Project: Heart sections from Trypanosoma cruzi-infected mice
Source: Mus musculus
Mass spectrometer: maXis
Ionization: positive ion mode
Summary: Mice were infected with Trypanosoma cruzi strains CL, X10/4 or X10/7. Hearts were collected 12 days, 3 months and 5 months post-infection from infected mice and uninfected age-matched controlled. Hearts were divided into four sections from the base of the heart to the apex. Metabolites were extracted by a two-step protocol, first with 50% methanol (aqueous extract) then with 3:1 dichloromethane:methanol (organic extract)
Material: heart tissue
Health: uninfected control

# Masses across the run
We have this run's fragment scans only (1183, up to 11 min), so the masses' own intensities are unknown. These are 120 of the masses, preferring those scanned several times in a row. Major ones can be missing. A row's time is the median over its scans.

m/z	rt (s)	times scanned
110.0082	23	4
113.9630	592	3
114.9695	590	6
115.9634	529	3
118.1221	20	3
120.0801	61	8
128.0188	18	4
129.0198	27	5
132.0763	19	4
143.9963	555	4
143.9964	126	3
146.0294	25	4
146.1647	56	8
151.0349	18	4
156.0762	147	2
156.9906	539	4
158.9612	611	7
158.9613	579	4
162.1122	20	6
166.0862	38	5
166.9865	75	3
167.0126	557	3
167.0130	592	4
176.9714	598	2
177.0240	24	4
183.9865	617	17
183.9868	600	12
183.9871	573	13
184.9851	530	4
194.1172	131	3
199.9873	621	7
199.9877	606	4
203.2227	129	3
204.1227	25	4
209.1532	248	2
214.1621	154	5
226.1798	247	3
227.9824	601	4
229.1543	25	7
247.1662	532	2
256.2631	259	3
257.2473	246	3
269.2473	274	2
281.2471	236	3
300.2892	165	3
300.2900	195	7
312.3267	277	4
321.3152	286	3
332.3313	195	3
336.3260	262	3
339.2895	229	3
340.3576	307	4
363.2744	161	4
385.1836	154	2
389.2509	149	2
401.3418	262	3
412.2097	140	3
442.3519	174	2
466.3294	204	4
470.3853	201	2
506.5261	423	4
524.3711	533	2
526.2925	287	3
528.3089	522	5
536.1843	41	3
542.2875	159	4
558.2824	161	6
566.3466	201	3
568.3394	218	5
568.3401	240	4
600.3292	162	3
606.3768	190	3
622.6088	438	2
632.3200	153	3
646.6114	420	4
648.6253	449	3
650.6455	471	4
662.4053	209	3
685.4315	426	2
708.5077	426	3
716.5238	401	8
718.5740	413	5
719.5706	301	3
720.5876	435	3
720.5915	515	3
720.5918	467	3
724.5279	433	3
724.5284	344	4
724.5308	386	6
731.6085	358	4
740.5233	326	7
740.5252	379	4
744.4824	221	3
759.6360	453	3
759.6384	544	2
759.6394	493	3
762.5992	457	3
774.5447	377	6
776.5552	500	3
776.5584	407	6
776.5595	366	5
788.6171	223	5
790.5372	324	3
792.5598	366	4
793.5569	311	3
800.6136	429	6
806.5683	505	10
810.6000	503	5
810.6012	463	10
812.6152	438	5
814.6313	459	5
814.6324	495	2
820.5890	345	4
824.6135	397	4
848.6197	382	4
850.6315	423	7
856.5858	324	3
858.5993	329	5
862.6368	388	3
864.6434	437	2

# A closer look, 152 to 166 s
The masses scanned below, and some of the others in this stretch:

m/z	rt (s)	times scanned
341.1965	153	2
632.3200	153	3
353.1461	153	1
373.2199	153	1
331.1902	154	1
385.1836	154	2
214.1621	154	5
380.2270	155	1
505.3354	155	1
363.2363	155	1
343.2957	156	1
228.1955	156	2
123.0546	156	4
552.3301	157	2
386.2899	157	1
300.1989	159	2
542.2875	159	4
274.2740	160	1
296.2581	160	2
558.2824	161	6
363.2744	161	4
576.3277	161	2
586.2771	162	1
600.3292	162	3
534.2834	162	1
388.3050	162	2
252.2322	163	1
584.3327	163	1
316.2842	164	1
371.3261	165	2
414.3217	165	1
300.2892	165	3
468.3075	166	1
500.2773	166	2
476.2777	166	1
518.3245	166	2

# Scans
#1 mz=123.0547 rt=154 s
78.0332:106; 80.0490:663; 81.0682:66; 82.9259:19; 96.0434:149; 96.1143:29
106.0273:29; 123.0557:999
Ion formula C6H7N2O+; adduct and structure open. Class: Pyridines and derivatives.
Peak assignments:
- 78.0332: C5H4N+ loss of CH3NO
- 80.0490: C5H6N+ loss of HNCO
- 96.0434: C5H6NO+ loss of HCN
- 106.0273: C6H4NO+ loss of NH3
- 123.0557: C6H7N2O+ (precursor)

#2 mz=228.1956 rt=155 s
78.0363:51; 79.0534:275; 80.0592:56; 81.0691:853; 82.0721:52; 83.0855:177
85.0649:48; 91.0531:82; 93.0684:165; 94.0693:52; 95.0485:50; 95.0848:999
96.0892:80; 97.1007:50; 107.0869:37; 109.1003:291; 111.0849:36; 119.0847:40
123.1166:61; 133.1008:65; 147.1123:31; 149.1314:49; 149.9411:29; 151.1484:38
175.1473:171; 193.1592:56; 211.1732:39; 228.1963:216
Ion formula C13H26NO2+; adduct and structure open.
Peak assignments:
- 79.0534: C6H7+
- 81.0691: C6H9+
- 83.0855: C6H11+
- 85.0649: C5H9O+
- 91.0531: C7H7+
- 93.0684: C7H9+
- 95.0485: C6H7O+
- 95.0848: C7H11+
- 97.1007: C7H13+
- 109.1003: C8H13+
- 123.1166: C9H15+
- 133.1008: C10H13+
- 149.1314: C11H17+
- 175.1473: C13H19+ loss of 2 H2O + NH3
- 193.1592: C13H21O+ loss of H2O + NH3
- 228.1963: C13H26NO2+ (precursor)

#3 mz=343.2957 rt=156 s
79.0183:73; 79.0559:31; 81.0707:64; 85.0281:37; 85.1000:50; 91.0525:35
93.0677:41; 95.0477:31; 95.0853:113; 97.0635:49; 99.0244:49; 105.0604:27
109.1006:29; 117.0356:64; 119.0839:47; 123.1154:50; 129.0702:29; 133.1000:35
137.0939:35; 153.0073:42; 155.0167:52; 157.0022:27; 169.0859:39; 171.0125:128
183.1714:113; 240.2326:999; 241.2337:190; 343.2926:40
Ion formula probably C19H39N2O3+. Class: Carboxylic acids and derivatives.
Peak assignments:
- 79.0183: C5H3O+
- 81.0707: C6H9+
- 85.1000: C6H13+
- 95.0853: C7H11+
- 97.0635: C6H9O+
- 119.0839: C9H11+
- 123.1154: C9H15+
- 183.1714: C12H23O+
- 240.2326: C15H30NO+
- 343.2926: C19H39N2O3+ (precursor)

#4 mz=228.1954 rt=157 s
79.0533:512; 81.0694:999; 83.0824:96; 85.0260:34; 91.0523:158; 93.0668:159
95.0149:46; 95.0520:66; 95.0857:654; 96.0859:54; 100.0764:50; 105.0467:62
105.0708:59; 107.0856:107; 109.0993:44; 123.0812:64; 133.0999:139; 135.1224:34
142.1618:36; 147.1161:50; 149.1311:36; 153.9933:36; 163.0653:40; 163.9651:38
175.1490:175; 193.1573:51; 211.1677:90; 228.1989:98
Ion formula C13H26NO2+; adduct and structure open.
Peak assignments:
- 79.0533: C6H7+
- 81.0694: C6H9+
- 91.0523: C7H7+
- 95.0857: C7H11+
- 100.0764: C5H10NO+
- 105.0708: C8H9+
- 107.0856: C8H11+
- 109.0993: C8H13+
- 123.0812: C8H11O+
- 133.0999: C10H13+
- 147.1161: C11H15+
- 193.1573: C13H21O+ loss of H2O + NH3
- 211.1677: C13H23O2+ loss of NH3

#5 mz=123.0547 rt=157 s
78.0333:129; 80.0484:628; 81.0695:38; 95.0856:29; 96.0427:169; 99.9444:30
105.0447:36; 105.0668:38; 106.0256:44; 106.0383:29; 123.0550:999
Ion formula C6H7N2O+; adduct and structure open. Class: Pyridines and derivatives.
Peak assignments:
- 78.0333: C5H4N+ loss of CH3NO
- 80.0484: C5H6N+ loss of HNCO
- 96.0427: C5H6NO+ loss of HCN
- 105.0447: C6H5N2+ loss of H2O
- 123.0550: C6H7N2O+ (precursor)

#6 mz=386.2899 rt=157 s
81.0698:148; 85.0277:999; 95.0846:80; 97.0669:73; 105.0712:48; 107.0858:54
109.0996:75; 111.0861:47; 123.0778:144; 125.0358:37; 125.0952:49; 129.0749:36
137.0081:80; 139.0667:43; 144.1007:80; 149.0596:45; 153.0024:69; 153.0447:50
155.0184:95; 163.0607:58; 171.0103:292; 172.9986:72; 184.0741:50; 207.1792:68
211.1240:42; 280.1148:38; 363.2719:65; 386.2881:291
Level 3: CAR 14:1;O | C21H39NO5 | [M+H]+.
Peak assignments:
- 81.0698: C6H9+
- 85.0277: C4H5O2+
- 95.0846: C7H11+
- 107.0858: C8H11+
- 109.0996: C8H13+
- 125.0952: C8H13O+
- 144.1007: C7H14NO2+
- 149.0596: C9H9O2+
- 163.0607: C6H11O5+
- 386.2881: C21H40NO5+ (precursor)

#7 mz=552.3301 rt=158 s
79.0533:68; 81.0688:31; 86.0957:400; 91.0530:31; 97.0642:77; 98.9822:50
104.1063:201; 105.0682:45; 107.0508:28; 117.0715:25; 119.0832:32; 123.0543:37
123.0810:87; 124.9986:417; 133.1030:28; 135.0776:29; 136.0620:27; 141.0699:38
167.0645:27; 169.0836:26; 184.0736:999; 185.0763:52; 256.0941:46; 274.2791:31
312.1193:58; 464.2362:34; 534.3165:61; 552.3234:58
A weak lead: PC 18:1;O, C26H50NO9P, [M+H]+.
Peak assignments:
- 79.0533: C6H7+
- 86.0957: C5H12N+
- 97.0642: C6H9O+
- 98.9822: H4O4P+
- 104.1063: C5H14NO+
- 105.0682: C8H9+
- 123.0810: C8H11O+
- 312.1193: C11H23NO7P+
- 534.3165: C26H49NO8P+ loss of H2O
- 552.3234: C26H51NO9P+ (precursor)

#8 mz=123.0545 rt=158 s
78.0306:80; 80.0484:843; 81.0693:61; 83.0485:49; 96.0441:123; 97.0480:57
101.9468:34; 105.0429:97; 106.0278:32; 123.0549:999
Ion formula C6H7N2O+; adduct and structure open. Class: Pyridines and derivatives.
Peak assignments:
- 80.0484: C5H6N+ loss of HNCO
- 83.0485: C5H7O+ loss of CN2
- 96.0441: C5H6NO+ loss of HCN
- 105.0429: C6H5N2+ loss of H2O
- 123.0549: C6H7N2O+ (precursor)

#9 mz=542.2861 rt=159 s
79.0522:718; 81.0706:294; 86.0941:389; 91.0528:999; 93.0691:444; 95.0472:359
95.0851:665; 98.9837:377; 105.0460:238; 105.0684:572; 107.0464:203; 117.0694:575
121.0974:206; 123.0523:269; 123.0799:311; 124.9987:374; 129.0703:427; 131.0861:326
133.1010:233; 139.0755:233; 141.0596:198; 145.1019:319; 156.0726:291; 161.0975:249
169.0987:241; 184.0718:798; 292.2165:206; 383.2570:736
Ion formula probably C27H45NO8P+.
Peak assignments:
- 79.0522: C6H7+
- 81.0706: C6H9+
- 91.0528: C7H7+
- 93.0691: C7H9+
- 95.0472: C6H7O+
- 95.0851: C7H11+
- 98.9837: H4O4P+
- 105.0684: C8H9+
- 117.0694: C9H9+
- 123.0799: C8H11O+
- 129.0703: C10H9+
- 131.0861: C10H11+
- 133.1010: C10H13+
- 139.0755: C8H11O2+
- 145.1019: C11H13+

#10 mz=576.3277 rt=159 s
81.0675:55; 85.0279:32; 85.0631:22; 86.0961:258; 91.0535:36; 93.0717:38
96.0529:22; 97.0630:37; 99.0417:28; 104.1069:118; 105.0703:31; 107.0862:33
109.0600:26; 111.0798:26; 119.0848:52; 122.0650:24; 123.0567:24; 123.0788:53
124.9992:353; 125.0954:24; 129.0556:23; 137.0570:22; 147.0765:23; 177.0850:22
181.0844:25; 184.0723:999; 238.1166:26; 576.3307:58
A weak lead: PC 20:3;O, C28H50NO9P, [M+H]+.
Peak assignments:
- 86.0961: C5H12N+
- 104.1069: C5H14NO+
- 119.0848: C9H11+
- 123.0788: C8H11O+
- 576.3307: C28H51NO9P+ (precursor)

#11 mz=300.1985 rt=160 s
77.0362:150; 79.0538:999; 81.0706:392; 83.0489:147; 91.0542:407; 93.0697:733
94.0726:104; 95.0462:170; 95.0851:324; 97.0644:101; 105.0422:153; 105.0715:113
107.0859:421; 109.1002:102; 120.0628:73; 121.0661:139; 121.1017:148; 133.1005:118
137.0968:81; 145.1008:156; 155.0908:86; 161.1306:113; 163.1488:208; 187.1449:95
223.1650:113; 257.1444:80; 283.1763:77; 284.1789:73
Ion formula probably C16H30NO2S+.
Peak assignments:
- 79.0538: C6H7+
- 81.0706: C6H9+
- 83.0489: C5H7O+
- 91.0542: C7H7+
- 93.0697: C7H9+
- 95.0851: C7H11+
- 97.0644: C6H9O+
- 105.0715: C5H13S+
- 107.0859: C8H11+
- 109.1002: C8H13+
- 121.0661: C5H13OS+
- 121.1017: C9H13+
- 133.1005: C10H13+
- 137.0968: C9H13O+
- 145.1008: C11H13+
- 161.1306: C12H17+
- 163.1488: C12H19+

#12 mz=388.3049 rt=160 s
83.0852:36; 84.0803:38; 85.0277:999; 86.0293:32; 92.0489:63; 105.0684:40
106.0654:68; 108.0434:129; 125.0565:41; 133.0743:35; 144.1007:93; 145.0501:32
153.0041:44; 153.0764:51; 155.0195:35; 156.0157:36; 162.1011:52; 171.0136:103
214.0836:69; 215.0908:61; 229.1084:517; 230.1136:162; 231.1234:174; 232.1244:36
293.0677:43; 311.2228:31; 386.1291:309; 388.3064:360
acylcarnitine; CAR 14:0;O; C21H41NO5; [M+H]+. Only the carbons, unsaturation and extra oxygens of the chain are known.
Peak assignments:
- 85.0277: C4H5O2+
- 92.0489: C6H6N+
- 106.0654: C7H8N+
- 108.0434: C6H6NO+
- 144.1007: C7H14NO2+
- 153.0764: C5H13O5+
- 231.1234: C11H19O5+
- 388.3064: C21H42NO5+ (precursor)

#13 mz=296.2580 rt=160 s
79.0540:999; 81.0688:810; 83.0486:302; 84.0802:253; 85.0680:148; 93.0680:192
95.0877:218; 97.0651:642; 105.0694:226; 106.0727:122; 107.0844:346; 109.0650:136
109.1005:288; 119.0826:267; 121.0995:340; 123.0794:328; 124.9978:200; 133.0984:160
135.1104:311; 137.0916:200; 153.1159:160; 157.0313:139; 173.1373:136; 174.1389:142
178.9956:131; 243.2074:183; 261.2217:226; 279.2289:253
Ion formula probably C18H34NO2+. A better scan would help confirm this.
Peak assignments:
- 79.0540: C6H7+
- 81.0688: C6H9+
- 83.0486: C5H7O+
- 84.0802: C5H10N+
- 93.0680: C7H9+
- 97.0651: C6H9O+
- 105.0694: C8H9+
- 107.0844: C8H11+
- 109.0650: C7H9O+
- 109.1005: C8H13+
- 121.0995: C9H13+
- 123.0794: C8H11O+
- 243.2074: C18H27+ loss of 2 H2O + NH3
- 261.2217: C18H29O+ loss of H2O + NH3
- 279.2289: C18H31O2+ loss of NH3

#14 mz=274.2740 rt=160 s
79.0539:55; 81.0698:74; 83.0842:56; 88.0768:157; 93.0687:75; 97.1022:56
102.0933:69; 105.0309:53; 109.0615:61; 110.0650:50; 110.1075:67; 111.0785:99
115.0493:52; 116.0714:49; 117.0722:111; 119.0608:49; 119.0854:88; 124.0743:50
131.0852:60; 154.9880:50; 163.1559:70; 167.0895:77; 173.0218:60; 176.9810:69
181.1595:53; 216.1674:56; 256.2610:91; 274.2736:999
Ion formula probably C16H36NO2+.

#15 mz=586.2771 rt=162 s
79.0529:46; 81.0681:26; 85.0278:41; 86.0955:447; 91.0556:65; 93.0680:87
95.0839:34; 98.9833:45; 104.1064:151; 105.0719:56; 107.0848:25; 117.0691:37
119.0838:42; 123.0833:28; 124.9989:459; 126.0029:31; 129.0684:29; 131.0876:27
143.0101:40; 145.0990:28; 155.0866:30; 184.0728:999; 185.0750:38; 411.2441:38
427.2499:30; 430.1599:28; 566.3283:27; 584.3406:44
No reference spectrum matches. Formula: undetermined. By mass alone: 104.1064 C5H14NO+, 86.0955 C5H12N+.

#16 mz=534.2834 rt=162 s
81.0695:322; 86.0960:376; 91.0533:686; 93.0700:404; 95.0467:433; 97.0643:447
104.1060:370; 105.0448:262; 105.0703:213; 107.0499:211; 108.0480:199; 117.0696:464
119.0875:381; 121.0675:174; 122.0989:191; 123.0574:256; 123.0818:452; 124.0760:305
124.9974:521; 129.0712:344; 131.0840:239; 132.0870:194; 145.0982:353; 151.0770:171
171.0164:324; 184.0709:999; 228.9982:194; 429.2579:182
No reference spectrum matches. Formula: undetermined. By mass alone: 117.0696 C9H9+, 104.1060 C5H14NO+, 93.0700 C7H9+, 86.0960 C5H12N+.

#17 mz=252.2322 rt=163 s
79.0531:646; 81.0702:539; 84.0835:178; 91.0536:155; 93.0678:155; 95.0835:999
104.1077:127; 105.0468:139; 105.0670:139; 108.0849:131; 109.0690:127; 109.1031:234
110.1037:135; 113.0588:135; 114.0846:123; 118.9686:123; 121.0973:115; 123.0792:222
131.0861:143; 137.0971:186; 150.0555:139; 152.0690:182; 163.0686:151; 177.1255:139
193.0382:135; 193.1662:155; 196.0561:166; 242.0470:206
Ion formula probably C16H30NO+.

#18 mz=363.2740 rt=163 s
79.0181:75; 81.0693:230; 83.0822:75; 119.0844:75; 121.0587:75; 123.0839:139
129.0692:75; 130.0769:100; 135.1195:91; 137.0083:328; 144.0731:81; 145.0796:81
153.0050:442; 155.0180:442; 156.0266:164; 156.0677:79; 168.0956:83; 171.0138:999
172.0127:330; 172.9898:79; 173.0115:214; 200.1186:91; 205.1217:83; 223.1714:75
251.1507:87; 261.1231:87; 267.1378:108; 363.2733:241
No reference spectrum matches. Formula: undetermined. By mass alone: 79.0181 C5H3O+.

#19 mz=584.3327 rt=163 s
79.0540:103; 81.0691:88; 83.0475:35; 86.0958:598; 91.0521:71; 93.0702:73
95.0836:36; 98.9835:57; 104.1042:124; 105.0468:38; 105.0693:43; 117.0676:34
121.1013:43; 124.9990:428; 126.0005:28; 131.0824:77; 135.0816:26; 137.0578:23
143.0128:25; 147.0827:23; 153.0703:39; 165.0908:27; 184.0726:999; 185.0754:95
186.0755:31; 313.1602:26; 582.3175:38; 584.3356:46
A weak lead: LPC 22:6;O, C30H50NO8P, [M+H]+.
Peak assignments:
- 79.0540: C6H7+
- 81.0691: C6H9+
- 86.0958: C5H12N+
- 91.0521: C7H7+
- 93.0702: C7H9+
- 98.9835: H4O4P+
- 105.0693: C8H9+
- 121.1013: C9H13+
- 584.3356: C30H51NO8P+ (precursor)

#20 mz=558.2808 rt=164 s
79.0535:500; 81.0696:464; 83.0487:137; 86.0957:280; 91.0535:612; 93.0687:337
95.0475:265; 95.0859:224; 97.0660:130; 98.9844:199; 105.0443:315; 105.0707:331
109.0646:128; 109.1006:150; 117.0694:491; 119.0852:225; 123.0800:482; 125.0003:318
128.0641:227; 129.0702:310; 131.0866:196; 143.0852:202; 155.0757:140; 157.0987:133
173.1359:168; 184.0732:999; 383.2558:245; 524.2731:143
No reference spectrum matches. Tentative formulas, best first: C27H45NO9P+ 0.20. By mass alone: 143.0852 C11H11+, 119.0852 C9H11+, 117.0694 C9H9+, 95.0859 C7H11+, 86.0957 C5H12N+, 81.0696 C6H9+.

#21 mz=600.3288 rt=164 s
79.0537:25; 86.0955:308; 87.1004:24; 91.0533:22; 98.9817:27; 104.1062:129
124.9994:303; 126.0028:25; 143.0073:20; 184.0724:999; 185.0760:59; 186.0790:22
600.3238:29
C30H51NO9P+; most likely C30H50NO9P as [M+H]+. No structure assigned. Class: Glycerophospholipids.
Peak assignments:
- 86.0955: C5H12N+
- 104.1062: C5H14NO+
- 600.3238: C30H51NO9P+ (precursor)

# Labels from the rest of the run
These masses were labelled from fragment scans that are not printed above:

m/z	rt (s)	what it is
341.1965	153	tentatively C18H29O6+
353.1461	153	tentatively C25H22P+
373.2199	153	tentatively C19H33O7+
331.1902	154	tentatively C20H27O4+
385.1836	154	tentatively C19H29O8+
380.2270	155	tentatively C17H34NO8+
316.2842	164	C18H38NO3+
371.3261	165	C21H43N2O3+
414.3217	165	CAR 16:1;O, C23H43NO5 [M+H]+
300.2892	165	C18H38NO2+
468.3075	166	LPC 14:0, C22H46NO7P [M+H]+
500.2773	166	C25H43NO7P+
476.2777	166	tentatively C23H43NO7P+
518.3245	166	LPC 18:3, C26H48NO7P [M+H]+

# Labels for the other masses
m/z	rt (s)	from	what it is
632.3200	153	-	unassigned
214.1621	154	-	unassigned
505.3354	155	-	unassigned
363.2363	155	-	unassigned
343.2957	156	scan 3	tentatively C19H39N2O3+
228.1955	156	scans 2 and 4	C13H26NO2+
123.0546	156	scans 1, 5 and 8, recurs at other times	C6H7N2O+ (perhaps background, or a peak's tail)
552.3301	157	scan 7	tentatively PC 18:1;O, C26H50NO9P [M+H]+
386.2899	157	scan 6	CAR 14:1;O, C21H39NO5 [M+H]+
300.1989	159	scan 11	tentatively C16H30NO2S+
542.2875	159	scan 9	tentatively C27H45NO8P+
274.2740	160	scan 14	tentatively C16H36NO2+
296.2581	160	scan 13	tentatively C18H34NO2+
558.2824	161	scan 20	unassigned
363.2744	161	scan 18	unassigned
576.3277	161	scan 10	tentatively PC 20:3;O, C28H50NO9P [M+H]+
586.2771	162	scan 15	unassigned
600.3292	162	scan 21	probably C30H50NO9P [M+H]+
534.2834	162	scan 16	unassigned
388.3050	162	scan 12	CAR 14:0;O, C21H41NO5 [M+H]+
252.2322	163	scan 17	tentatively C16H30NO+
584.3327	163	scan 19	tentatively LPC 22:6;O, C30H50NO8P [M+H]+